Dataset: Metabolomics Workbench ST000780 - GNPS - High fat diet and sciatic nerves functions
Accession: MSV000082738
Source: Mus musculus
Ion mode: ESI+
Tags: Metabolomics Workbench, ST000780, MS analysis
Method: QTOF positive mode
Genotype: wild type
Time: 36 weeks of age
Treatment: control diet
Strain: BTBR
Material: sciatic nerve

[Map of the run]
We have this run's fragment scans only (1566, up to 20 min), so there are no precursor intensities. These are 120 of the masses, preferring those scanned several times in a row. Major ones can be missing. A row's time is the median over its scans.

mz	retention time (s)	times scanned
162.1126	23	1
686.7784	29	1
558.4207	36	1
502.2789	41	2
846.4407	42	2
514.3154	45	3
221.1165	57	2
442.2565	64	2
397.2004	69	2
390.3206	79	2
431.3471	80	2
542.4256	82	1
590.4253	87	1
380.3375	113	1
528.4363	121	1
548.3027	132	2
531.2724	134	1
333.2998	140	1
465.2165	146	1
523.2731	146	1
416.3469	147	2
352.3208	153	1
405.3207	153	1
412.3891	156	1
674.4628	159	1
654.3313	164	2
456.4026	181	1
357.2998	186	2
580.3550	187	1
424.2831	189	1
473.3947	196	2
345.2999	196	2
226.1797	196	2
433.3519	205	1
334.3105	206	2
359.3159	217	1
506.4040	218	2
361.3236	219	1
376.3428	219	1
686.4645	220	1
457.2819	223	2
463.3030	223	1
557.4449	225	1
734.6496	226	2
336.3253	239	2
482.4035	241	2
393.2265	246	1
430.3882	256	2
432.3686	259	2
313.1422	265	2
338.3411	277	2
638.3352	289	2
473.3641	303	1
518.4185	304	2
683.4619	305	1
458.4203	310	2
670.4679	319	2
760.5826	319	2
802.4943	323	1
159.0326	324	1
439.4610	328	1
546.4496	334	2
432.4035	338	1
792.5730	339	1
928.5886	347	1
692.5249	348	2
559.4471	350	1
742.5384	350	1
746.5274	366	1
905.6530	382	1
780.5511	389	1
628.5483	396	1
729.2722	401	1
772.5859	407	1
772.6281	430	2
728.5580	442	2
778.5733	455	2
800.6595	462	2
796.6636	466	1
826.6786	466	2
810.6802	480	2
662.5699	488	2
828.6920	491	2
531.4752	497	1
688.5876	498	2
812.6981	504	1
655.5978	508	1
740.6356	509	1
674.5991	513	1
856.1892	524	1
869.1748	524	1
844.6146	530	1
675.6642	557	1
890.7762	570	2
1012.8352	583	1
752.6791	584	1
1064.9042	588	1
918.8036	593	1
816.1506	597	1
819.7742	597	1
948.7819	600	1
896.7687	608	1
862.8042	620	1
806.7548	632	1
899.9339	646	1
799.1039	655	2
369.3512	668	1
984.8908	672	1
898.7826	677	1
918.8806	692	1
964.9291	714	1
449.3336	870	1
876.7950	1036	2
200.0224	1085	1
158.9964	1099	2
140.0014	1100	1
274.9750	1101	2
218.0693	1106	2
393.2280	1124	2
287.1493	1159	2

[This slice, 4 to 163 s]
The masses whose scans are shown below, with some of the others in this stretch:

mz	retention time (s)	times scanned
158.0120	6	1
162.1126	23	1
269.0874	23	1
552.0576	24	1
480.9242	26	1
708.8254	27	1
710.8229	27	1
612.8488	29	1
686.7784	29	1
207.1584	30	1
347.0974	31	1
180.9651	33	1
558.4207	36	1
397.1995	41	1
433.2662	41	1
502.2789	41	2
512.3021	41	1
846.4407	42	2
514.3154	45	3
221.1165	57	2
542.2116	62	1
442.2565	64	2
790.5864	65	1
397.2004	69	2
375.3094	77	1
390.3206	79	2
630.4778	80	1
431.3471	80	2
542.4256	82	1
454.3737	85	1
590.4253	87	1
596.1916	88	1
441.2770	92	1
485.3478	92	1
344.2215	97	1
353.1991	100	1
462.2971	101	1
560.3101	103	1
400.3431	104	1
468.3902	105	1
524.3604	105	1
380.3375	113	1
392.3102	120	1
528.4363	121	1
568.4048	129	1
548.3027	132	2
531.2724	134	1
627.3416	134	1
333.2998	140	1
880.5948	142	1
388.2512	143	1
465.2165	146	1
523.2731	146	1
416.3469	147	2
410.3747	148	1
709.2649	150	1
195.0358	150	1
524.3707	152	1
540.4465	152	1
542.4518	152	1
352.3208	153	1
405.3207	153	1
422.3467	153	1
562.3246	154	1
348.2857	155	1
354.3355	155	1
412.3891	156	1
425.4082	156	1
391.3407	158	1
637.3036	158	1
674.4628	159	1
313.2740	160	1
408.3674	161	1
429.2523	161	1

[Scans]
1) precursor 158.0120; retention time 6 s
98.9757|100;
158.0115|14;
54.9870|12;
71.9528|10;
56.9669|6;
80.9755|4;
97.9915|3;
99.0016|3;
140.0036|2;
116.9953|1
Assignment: Reads as inorganic or metal-containing ion. Estimated probability 0.80.

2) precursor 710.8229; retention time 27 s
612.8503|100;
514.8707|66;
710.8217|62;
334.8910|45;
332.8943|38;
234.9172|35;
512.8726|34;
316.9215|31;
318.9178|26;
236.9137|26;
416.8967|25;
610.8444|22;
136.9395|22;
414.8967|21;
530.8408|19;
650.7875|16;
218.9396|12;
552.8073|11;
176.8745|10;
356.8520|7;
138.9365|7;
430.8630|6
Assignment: Reads as salt cluster ion (C9H13O20PNa7K2+). Estimated probability 0.53.

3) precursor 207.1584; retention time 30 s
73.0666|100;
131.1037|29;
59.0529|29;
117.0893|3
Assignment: Ion formula probably C10H23O4+. This spectrum alone may not be enough to confirm it. Some main peaks are unassigned, so the spectrum may be mixed.

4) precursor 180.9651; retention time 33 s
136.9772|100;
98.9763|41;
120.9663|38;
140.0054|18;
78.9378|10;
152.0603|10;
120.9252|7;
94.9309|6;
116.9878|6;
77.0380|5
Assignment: Reads as inorganic or metal-containing ion. Estimated probability 0.80.

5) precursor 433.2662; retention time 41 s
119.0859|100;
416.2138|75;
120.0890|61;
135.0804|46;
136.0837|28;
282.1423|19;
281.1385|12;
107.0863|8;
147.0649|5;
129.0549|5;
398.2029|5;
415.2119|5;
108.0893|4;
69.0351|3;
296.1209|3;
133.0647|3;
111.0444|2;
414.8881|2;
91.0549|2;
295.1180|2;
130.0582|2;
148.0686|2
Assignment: Small ions: 119.0859 C9H11+, 107.0863 C8H11+.

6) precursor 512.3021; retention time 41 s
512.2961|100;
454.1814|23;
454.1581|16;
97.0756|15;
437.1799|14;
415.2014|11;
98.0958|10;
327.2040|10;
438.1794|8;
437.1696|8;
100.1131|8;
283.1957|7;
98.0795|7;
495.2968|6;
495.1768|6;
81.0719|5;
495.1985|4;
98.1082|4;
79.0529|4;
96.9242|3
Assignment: Small ions: 100.1131 C6H14N+, 98.0958 C6H12N+, 97.0756 C5H9N2+.

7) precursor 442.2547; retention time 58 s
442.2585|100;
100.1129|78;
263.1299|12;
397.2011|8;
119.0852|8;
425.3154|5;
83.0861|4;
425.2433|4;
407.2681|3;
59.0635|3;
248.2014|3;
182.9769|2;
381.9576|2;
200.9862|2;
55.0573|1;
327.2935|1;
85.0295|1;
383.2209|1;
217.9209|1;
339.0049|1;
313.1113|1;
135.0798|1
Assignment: Small ions: 119.0852 C9H11+, 100.1129 C6H14N+, 83.0861 C6H11+. Formula candidates: C19H41NO8P+ 0.40.

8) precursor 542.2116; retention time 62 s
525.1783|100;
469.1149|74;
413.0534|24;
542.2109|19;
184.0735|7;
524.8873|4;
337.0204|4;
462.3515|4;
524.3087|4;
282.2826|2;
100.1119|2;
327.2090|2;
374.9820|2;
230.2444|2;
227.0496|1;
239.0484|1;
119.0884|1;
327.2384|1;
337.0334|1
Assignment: Formula candidates: C30H33NNaO7+ 0.08.

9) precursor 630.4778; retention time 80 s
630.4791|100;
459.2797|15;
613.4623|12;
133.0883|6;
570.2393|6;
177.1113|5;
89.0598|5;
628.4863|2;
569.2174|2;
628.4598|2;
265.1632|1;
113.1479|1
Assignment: Ion formula probably C31H68NO11+. This spectrum alone may not be enough to confirm it.

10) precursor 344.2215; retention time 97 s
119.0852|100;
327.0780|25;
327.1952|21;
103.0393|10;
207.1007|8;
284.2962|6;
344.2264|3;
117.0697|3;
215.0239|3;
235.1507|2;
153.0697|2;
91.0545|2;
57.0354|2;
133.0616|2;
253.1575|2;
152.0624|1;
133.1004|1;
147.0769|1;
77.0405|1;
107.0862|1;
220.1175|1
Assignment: Precursor loses NH3 to 327.1952. Formula candidates: C21H30NO3+ 0.88. Under C21H30NO3+: fragments: 327.1952 C21H27O3+, 119.0852 C9H11+, 103.0393 C4H7O3+.

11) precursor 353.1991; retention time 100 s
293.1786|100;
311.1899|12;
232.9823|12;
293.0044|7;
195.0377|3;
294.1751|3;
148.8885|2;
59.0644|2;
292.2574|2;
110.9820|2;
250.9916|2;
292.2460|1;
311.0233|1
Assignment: Precursor loses C2H2O to 311.1899, C2H4O2 to 293.1786. Formula candidates: C16H33O6S+ 0.09.

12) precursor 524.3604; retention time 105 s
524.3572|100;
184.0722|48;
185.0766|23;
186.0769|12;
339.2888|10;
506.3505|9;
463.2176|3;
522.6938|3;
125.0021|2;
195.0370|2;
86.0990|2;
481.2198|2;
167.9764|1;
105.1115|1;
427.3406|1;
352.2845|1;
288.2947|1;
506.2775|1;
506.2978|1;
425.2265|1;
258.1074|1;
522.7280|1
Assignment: Ion formula probably C26H53NO7P+. The selected precursor is its M+2 isotope peak.

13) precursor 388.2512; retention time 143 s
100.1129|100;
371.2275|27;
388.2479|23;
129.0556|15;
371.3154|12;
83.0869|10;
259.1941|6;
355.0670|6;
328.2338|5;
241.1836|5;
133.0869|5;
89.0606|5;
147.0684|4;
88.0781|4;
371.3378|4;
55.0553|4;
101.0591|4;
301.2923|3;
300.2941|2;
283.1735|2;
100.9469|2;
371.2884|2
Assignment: Precursor loses NH3 to 371.2275. Formula candidates: C20H38NO4S+ 0.78. Under C20H38NO4S+: peaks explained: 371.2275 C20H35O4S+, 129.0556 C6H9O3+.

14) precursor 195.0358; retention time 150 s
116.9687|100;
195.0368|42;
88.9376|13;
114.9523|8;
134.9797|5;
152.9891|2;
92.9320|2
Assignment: Reads as inorganic or metal-containing ion. Estimated probability 0.80.

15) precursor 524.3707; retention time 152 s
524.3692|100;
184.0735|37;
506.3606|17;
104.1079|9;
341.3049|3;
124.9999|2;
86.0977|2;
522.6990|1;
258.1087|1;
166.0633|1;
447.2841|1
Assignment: LPC 18:0, C26H54NO7P, [M+H]+; lysophosphatidylcholine by its class-specific fragments.
Fragment ions: 524.3692: C26H55NO7P+ (precursor) | 506.3606: C26H53NO6P+ | 341.3049: C21H41O3+ | 184.0735: C5H15NO4P+ | 124.9999: C2H6O4P+ | 104.1079: C5H14NO+ | 86.0977: C5H12N+

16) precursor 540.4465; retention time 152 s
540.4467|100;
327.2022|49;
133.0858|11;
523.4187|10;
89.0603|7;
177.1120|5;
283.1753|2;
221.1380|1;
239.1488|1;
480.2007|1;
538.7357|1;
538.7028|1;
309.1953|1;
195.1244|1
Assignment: Likely formula C28H58O8 ([M+NH4]+, ion C28H62NO8+). Estimated probability 0.87.
Fragment ions: 540.4467: C28H62NO8+ (precursor) | 523.4187: C28H59O8+ | 327.2022: C14H31O8+
Chance of each structure for C28H58O8 [M+NH4]+: CCCCCCCCCCCCCCOCCOCCOCCOCCOCCOCCOCCO: 0.26 | CCCCCCCCCCCCC(C)OCCOCCOCCOCCOCCOCCOCCO (in silico): 0.06 | other: 0.68

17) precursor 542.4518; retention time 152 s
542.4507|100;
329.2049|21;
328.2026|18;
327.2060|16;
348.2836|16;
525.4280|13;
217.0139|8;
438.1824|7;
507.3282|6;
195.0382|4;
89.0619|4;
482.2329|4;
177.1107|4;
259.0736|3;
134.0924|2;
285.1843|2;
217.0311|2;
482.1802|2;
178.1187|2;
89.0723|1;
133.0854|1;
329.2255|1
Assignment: Ion formula probably C28H62NO8+. The selected precursor is its M+2 isotope peak.

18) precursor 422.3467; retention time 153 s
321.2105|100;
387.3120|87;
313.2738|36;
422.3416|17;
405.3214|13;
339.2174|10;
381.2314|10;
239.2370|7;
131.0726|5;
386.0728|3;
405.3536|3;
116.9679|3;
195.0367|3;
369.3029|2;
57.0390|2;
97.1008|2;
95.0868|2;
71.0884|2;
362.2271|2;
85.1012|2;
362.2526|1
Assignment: Ion formula C22H48NO6+; adduct and structure open. Estimated probability 1.00.
Fragment ions: 405.3214: C22H45O6+ | 387.3120: C22H43O5+ | 313.2738: C19H37O3+

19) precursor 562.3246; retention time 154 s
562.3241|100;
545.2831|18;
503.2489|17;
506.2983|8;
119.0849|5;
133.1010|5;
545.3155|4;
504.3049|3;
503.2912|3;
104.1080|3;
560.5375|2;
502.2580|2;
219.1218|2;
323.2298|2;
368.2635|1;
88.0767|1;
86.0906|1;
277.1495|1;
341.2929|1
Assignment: Comes out with scan 15, and the two masses fit one molecule, C26H54NO7P, as [M+H]+ there and [M+K]+ here. Without that clue: Small ions: 133.1010 C10H13+, 104.1080 C5H14NO+, 88.0767 C4H10NO+. Commonly read as 104.1080 (choline), though other structures fit.

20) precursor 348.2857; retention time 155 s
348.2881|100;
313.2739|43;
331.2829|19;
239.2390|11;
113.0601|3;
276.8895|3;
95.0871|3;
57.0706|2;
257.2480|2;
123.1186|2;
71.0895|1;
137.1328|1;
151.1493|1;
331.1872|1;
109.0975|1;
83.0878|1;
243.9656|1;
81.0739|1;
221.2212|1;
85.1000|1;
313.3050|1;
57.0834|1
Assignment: A weak lead: NAE 18:1, C20H39NO2, [M+Na]+. Another ion of the same compound would help confirm this. Estimated probability 0.54.
Fragment ions: 348.2881: C20H39NNaO2+ (precursor) | 257.2480: C16H33O2+ | 239.2390: C16H31O+ | 113.0601: C6H9O2+ | 57.0706: C4H9+

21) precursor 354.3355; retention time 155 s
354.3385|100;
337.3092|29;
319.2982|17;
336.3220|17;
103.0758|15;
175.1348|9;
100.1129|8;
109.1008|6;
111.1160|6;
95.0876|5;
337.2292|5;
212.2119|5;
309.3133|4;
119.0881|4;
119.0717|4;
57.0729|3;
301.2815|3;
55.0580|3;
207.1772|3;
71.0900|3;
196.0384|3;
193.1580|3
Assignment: Ion formula probably C22H44NO2+. This scan alone may not settle the call.

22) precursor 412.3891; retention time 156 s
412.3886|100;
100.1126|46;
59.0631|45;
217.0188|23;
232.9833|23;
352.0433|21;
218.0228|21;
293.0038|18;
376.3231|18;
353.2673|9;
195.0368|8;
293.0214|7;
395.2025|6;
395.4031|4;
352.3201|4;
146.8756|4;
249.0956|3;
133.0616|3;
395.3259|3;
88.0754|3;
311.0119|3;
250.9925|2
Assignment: Small ions: 100.1126 C6H14N+, 88.0754 C4H10NO+.

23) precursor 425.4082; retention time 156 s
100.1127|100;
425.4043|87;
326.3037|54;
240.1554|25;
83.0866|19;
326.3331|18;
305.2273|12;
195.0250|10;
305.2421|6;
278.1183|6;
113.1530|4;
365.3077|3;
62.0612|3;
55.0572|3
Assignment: Small ions: 100.1127 C6H14N+, 83.0866 C6H11+.

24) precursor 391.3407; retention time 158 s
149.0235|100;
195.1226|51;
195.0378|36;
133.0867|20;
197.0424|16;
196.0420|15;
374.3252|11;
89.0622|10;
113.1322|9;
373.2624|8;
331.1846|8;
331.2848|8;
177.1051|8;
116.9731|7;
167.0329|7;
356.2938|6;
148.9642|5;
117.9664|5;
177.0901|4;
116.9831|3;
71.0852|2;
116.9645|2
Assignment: Ion formula probably C22H47O5+.

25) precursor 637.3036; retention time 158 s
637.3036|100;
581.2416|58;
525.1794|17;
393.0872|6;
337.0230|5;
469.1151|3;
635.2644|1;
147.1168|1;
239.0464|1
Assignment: Ion formula probably C33H51O8P2+. Another ion of the same compound would help confirm this. Estimated probability 0.76.
Fragment ions: 637.3036: C33H51O8P2+ (precursor) | 581.2416: C29H43O8P2+ | 525.1794: C25H35O8P2+ | 393.0872: C15H23O8P2+

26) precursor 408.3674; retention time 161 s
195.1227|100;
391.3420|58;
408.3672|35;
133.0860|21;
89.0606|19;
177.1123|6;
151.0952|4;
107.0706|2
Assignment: [M+NH4]+ of C22H46O5; a weak lead is 2-[2-[2-(2-tetradecoxyethoxy)ethoxy]ethoxy]ethanol, CCCCCCCCCCCCCCOCCOCCOCCOCCO or something close to it. Estimated probability 0.51.
Fragment ions: 408.3672: C22H50NO5+ (precursor) | 391.3420: C22H47O5+ | 195.1227: C8H19O5+

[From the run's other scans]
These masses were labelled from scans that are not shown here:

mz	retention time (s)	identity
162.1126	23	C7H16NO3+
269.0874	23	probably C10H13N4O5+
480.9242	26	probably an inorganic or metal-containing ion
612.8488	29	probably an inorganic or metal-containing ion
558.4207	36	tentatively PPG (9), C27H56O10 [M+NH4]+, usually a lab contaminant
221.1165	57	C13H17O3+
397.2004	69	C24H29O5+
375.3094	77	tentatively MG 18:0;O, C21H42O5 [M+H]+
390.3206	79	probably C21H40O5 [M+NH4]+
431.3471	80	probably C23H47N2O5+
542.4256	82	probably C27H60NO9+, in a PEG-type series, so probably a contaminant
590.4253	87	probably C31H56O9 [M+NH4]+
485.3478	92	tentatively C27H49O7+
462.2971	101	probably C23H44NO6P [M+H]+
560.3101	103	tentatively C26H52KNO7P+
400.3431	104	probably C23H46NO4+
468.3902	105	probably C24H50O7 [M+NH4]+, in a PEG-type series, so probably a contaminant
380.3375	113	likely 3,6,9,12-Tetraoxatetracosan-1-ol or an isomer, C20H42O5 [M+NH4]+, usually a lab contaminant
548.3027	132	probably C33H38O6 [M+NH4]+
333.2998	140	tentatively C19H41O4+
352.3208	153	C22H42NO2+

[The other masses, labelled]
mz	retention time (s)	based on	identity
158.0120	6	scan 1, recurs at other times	probably an inorganic or metal-containing ion (perhaps background, or a peak's tail)
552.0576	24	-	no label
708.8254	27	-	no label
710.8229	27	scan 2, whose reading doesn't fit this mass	no label
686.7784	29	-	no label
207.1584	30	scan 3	tentatively C10H23O4+ (the spectrum may be mixed)
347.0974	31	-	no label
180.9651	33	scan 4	probably an inorganic or metal-containing ion
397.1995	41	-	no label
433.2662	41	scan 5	no label
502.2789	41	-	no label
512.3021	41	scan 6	no label
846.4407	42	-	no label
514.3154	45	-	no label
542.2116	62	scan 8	no label
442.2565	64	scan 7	no label
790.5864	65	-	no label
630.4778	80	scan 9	tentatively C31H68NO11+, in a PEG-type series, so probably a contaminant
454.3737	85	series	likely an ethoxylated polymer, in a series 44.026 Da apart in neutral mass
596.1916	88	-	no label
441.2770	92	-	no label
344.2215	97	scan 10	no label
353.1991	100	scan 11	no label
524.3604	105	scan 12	perhaps an isotope peak of C26H53NO7P+
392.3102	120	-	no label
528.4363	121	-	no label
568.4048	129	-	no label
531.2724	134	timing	probably [M+H]+ of the molecule that gives 548.3027 (C33H38O6)
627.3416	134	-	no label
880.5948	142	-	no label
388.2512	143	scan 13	no label
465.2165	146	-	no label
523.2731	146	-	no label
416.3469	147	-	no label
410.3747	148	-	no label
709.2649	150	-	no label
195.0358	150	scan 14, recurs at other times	probably an inorganic or metal-containing ion (perhaps background, or a peak's tail)
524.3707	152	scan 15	LPC 18:0, C26H54NO7P [M+H]+
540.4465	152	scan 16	probably C28H58O8 [M+NH4]+, in a PEG-type series, so probably a contaminant
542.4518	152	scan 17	perhaps an isotope peak of C28H62NO8+
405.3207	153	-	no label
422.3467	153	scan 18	C22H48NO6+
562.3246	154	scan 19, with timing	probably [M+K]+ of the molecule that gives 524.3707 (LPC 18:0)
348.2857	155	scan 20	tentatively NAE 18:1, C20H39NO2 [M+Na]+
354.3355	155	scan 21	tentatively C22H44NO2+
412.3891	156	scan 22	no label
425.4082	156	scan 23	no label
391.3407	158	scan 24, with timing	probably [M+H]+ of the molecule that gives 408.3674 (C22H46O5), usually a lab contaminant
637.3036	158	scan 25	tentatively C33H51O8P2+
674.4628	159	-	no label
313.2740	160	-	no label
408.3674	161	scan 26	tentatively 2-[2-[2-(2-tetradecoxyethoxy)ethoxy]ethoxy]ethanol or an isomer, C22H46O5 [M+NH4]+, usually a lab contaminant
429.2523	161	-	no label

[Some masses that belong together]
- At 132 s, 2 masses probably come from one molecule, C33H38O6: 548.3027 [M+NH4]+ and 531.2724 [M+H]+.
- At 152 s, 2 masses probably come from one molecule, LPC 18:0 (C26H54NO7P): 524.3707 [M+H]+ and 562.3246 [M+K]+.
- At 161 s, 2 masses probably come from one molecule, tentatively 2-[2-[2-(2-tetradecoxyethoxy)ethoxy]ethoxy]ethanol or an isomer (C22H46O5), usually a lab contaminant: 408.3674 [M+NH4]+ and 391.3407 [M+H]+.